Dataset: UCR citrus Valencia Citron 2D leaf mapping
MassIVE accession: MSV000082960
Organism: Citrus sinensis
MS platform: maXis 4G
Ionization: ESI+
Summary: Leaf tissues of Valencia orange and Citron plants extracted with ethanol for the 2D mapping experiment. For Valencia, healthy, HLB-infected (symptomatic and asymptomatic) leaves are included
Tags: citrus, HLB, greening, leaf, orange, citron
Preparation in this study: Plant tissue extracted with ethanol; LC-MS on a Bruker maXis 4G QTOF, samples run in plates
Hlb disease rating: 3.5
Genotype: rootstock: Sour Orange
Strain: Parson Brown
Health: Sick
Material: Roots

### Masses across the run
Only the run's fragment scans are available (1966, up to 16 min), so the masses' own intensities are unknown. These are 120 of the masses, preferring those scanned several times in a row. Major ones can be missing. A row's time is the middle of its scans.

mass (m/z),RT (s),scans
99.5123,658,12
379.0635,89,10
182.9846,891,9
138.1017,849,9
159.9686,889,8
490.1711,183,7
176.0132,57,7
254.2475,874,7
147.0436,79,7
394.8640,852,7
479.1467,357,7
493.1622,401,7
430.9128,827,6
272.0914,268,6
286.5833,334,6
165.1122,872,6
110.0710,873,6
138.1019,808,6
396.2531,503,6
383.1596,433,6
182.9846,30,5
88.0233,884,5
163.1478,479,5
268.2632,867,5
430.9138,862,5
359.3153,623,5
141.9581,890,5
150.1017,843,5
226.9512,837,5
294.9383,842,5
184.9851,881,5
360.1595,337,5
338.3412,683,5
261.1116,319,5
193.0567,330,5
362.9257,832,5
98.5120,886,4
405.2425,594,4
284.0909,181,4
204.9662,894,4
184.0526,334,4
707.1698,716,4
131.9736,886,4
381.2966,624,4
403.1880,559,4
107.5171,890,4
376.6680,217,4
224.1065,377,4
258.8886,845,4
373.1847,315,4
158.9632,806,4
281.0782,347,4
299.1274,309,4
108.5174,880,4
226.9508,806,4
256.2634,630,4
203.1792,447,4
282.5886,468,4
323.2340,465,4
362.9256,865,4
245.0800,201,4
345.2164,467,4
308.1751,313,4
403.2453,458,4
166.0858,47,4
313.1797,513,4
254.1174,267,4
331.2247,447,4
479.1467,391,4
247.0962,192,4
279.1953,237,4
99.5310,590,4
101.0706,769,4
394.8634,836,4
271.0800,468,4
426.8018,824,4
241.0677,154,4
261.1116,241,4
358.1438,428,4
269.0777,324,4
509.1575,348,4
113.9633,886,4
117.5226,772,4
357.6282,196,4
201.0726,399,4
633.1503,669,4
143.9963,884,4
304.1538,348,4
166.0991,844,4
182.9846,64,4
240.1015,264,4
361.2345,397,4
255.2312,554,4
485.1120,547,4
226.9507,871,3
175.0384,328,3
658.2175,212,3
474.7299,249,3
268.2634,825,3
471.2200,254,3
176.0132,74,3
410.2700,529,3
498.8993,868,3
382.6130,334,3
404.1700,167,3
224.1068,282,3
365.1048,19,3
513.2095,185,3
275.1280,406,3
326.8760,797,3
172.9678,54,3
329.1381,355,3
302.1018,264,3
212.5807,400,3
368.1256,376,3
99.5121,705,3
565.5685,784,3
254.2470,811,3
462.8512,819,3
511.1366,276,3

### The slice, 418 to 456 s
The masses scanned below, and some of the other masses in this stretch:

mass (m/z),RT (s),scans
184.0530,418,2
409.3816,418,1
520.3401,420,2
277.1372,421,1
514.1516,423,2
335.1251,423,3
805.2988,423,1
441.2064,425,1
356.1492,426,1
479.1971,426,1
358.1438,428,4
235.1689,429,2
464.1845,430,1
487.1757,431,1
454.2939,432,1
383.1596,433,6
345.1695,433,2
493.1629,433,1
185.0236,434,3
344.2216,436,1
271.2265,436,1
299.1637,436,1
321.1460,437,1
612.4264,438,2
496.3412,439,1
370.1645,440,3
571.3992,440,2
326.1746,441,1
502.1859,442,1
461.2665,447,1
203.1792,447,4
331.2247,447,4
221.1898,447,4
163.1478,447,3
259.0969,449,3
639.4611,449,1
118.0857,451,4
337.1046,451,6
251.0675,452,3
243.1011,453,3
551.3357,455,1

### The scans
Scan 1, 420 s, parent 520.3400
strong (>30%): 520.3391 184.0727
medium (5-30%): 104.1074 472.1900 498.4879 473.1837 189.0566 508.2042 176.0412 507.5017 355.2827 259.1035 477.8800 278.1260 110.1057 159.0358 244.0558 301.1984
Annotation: LPC 18:2, C26H50NO7P, [M+H]+; lysophosphatidylcholine by its class-specific fragments.
Peak assignments: 520.3391 precursor; 355.2827 C21H39O4+ loss of C5H12NO3P; 244.0558 C6H15NO7P+; 184.0727 C5H15NO4P+; 104.1074 C5H14NO+

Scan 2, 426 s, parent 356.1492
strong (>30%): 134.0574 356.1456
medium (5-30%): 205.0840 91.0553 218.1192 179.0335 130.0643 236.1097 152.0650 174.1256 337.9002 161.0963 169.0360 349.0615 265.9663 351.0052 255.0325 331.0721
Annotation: Best ion formula, uncertain: C20H22NO5+.
Peak assignments: 356.1456 precursor; 218.1192 C13H16NO2+ loss of C7H6O3; 205.0840 C12H13O3+ loss of C8H9NO2; 179.0335 C9H7O4+ loss of C11H15NO; 161.0963 C11H13O+ loss of C9H9NO4; 130.0643 C9H8N+; 91.0553 C7H7+
Structure candidates for C20H21NO5 [M+H]+, most likely first: C=C(C)CC1N(c2cccc(OC)c2)C(=O)C2C(C(=O)O)C3C=CC21O3 (10%); CCOc1ccc(C(CC(=O)O)N2Cc3ccccc3C2=O)cc1OC (6%); none of these (84%)

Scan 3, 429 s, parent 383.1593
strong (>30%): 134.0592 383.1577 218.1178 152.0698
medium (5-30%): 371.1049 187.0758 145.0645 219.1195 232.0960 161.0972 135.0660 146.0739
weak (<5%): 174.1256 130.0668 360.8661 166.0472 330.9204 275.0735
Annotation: Ion C21H23N2O5+, likely [M+H]+ of C21H22N2O5; structure open.
Peak assignments: 383.1577 precursor; 232.0960 C13H14NO3+ loss of C8H9NO2; 218.1178 C13H16NO2+ loss of C8H7NO3; 187.0758 C12H11O2+ loss of C9H12N2O3; 161.0972 C11H13O+; 152.0698 C8H10NO2+; 145.0645 C10H9O+; 135.0660 C5H11O4+; 134.0592 C8H8NO+

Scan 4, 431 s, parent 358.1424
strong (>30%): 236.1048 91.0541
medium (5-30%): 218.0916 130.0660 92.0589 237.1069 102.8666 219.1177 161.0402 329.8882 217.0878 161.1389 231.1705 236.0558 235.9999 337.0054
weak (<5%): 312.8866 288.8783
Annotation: By mass alone: 130.0660 C9H8N+, 91.0541 C7H7+. Often a marker: 130.0660 (indole methylene), 91.0541 (benzyl or tropylium); isomers are possible. Formula candidates: C15H24N3O5S+, score 0.09. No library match.

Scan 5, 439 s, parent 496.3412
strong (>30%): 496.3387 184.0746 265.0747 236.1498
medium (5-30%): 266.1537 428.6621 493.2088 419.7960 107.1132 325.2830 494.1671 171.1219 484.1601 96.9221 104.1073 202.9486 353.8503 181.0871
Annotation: LPC 16:0, C24H50NO7P, [M+H]+; lysophosphatidylcholine by its class-specific fragments. The spectrum gives chain length, not branching or attachment site.
Peak assignments: 496.3387 precursor; 181.0871 C10H13O3+; 104.1073 C5H14NO+

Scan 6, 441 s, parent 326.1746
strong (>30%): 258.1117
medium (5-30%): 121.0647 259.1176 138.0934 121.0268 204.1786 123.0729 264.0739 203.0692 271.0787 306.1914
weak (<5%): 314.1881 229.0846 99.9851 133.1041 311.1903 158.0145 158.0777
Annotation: Best ion formula, uncertain: C20H24NO3+.
Peak assignments: 258.1117 C15H16NO3+ loss of C5H8; 229.0846 C14H13O3+ loss of C6H11N; 203.0692 C12H11O3+ loss of C8H13N; 121.0647 C8H9O+; 121.0268 C7H5O2+

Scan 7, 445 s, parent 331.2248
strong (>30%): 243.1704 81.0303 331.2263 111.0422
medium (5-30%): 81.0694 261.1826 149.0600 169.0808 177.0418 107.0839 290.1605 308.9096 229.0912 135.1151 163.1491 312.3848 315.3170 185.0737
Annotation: Best ion formula, uncertain: C19H32NaO3+. This scan alone may not settle the call.
Peak assignments: 331.2263 precursor; 243.1704 C15H24NaO+ loss of C4H8O2; 163.1491 C12H19+ loss of C7H13NaO3; 149.0600 C9H9O2+; 111.0422 C4H8NaO2+; 81.0694 C6H9+; 81.0303 C3H6NaO+
Structure candidates for C19H32O3 [M+Na]+, most likely first: CC1=CC2C(CC1OC(=O)C(C)C)C(C)CCC2C(C)(C)O (14%); none of these (86%)

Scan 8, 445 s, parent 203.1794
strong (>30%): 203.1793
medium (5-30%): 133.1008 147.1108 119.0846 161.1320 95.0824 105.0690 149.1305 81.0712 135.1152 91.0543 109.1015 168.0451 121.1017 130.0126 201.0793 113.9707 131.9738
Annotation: Losses from the precursor: C3H6 to 161.1320. By mass alone: 121.1017 C9H13+, 109.1015 C8H13+, 91.0543 C7H7+, 81.0712 C6H9+. Often a marker: 91.0543 (benzyl or tropylium); isomers are possible. No confident formula. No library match.

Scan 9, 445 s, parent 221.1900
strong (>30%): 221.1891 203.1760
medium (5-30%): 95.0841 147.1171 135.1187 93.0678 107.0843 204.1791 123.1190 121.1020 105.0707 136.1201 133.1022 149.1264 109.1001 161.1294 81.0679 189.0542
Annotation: Ion formula C15H25O+; adduct and structure open.

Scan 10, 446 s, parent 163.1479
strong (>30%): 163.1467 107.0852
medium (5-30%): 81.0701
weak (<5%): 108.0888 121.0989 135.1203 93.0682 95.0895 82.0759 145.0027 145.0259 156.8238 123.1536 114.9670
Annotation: Ion formula C12H19+; adduct and structure open. This scan alone may not settle the call.
Peak assignments: 163.1467 precursor; 107.0852 C8H11+ loss of C4H8; 81.0701 C6H9+ loss of C6H10

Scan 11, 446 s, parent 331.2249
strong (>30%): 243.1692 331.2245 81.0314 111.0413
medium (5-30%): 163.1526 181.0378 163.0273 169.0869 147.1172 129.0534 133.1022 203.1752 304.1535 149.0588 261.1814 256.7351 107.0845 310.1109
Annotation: Best ion formula, uncertain: C19H32NaO3+.

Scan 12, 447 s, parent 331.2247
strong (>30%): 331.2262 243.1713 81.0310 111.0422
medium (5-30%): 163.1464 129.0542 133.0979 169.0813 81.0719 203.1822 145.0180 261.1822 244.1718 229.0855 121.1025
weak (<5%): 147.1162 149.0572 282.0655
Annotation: Best ion formula, uncertain: C19H32NaO3+.
Peak assignments: 331.2262 precursor; 261.1822 C15H26NaO2+ loss of C4H6O; 243.1713 C15H24NaO+ loss of C4H8O2; 149.0572 C7H10NaO2+ loss of C12H22O; 147.1162 C11H15+ loss of C8H17NaO3; 129.0542 C6H9O3+; 121.1025 C9H13+; 111.0422 C4H8NaO2+; 81.0310 C3H6NaO+
Structure candidates for C19H32O3 [M+Na]+, most likely first: CC1=CC2C(CC1OC(=O)C(C)C)C(C)CCC2C(C)(C)O (23%); none of these (77%)

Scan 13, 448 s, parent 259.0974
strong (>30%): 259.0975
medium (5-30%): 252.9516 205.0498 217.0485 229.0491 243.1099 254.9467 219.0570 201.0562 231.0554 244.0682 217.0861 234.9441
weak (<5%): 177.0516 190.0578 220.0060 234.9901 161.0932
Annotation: Ion formula C15H15O4+; adduct and structure open. This scan alone may not settle the call.

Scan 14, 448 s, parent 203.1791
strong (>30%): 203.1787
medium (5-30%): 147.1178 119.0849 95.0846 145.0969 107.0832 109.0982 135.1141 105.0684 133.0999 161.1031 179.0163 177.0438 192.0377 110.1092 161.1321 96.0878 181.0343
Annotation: Ion formula C15H23+; adduct and structure open.

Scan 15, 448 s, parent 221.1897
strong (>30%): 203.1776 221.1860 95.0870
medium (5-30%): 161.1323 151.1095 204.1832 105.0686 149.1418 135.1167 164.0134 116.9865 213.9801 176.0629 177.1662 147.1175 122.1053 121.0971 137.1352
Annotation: Losses from the precursor: H2O to 203.1776. By mass alone: 161.1323 C12H17+, 147.1175 C11H15+, 135.1167 C10H15+. No confident formula. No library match.

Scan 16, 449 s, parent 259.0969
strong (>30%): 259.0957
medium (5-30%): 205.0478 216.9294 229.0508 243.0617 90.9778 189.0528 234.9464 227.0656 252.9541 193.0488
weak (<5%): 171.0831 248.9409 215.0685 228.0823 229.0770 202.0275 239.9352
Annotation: Best ion formula, uncertain: C15H15O4+.

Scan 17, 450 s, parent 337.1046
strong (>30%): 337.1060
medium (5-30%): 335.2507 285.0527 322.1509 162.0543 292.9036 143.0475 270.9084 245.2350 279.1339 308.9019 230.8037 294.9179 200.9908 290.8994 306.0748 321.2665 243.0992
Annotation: Best ion formula, uncertain: C18H18NaO5+. This ion alone may not settle the call.

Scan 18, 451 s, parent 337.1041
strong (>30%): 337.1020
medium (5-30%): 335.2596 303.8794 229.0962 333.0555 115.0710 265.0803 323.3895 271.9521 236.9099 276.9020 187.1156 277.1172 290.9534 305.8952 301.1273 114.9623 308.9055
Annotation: Ion formula C18H18NaO5+; adduct and structure open. This ion alone may not settle the call.

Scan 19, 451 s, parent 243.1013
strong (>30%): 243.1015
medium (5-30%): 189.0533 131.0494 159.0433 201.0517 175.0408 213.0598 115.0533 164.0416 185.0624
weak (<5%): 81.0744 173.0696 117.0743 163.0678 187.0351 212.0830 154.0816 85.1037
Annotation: Ion formula C15H15O3+; adduct and structure open.

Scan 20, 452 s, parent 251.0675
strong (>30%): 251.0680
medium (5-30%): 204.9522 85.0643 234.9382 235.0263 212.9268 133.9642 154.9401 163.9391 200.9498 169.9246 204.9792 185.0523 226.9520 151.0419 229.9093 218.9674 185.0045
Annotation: Ion formula C14H12NaO3+; adduct and structure open. This ion alone may not settle the call.

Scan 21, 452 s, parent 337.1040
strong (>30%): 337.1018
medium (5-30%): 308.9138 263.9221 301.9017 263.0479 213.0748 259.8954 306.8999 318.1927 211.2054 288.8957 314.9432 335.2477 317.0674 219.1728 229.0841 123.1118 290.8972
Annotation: Ion formula C18H18NaO5+; adduct and structure open. This ion alone may not settle the call.

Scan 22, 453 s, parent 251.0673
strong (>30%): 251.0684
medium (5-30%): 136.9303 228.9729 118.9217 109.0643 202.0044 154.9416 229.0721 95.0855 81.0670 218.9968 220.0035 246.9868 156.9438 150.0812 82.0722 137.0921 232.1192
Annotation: Best ion formula, uncertain: C14H12NaO3+. This ion alone may not settle the call.

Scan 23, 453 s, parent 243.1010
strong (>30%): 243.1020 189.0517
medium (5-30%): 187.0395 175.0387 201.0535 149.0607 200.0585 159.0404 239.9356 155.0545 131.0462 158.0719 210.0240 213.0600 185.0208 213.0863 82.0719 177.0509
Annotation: Ion formula C15H15O3+; adduct and structure open.

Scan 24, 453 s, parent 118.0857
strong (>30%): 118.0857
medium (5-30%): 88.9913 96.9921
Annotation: Ion formula C5H12NO2+; adduct and structure open. This scan alone may not settle the call.

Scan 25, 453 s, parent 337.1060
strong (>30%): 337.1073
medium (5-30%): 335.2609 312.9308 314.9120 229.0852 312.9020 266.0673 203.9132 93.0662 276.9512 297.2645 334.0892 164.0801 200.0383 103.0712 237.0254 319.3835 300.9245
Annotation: Ion formula C18H18NaO5+; adduct and structure open. This ion alone may not settle the call.

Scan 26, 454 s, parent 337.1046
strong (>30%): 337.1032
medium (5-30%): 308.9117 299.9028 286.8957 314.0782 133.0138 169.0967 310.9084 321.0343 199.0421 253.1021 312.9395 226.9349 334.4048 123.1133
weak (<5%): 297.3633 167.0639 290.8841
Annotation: Best ion formula, uncertain: C18H18NaO5+. This ion alone may not settle the call.

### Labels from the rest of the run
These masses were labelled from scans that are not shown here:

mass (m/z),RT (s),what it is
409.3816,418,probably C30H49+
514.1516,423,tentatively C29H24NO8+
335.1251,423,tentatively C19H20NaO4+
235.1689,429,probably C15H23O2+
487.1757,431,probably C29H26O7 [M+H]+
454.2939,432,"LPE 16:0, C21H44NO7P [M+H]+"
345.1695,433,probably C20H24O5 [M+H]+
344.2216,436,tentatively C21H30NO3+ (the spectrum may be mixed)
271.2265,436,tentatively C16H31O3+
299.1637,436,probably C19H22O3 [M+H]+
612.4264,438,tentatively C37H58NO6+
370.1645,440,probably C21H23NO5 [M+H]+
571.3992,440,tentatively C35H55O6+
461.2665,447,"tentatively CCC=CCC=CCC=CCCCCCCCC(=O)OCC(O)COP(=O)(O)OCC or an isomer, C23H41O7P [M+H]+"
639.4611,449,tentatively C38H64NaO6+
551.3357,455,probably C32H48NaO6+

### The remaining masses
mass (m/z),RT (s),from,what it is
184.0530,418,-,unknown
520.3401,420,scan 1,"LPC 18:2, C26H50NO7P [M+H]+"
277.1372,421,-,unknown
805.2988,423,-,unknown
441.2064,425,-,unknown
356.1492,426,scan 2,tentatively C20H22NO5+
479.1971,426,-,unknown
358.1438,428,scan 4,unknown
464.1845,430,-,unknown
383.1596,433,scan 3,probably C21H22N2O5 [M+H]+
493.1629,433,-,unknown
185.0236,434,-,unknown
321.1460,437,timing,probably [M+Na]+ of the molecule that gives 299.1637 (C19H22O3)
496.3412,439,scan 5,"LPC 16:0, C24H50NO7P [M+H]+"
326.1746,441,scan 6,tentatively C20H24NO3+
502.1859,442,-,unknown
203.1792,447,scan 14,probably C15H23+
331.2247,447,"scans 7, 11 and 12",tentatively C19H32NaO3+
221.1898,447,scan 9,probably C15H25O+
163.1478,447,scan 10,probably C12H19+
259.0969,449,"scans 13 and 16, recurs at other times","probably C15H15O4+ (perhaps background, or a peak's tail)"
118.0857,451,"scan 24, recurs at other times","probably C5H12NO2+ (perhaps background, or a peak's tail)"
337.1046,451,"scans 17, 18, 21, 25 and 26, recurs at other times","tentatively C18H18NaO5+ (perhaps background, or a peak's tail)"
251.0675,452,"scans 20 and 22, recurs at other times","probably C14H12NaO3+ (perhaps background, or a peak's tail)"
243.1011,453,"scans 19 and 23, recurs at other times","probably C15H15O3+ (perhaps background, or a peak's tail)"

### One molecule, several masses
- At 436 s, 2 masses probably come from one molecule, C19H22O3: 299.1637 [M+H]+ and 321.1460 [M+Na]+.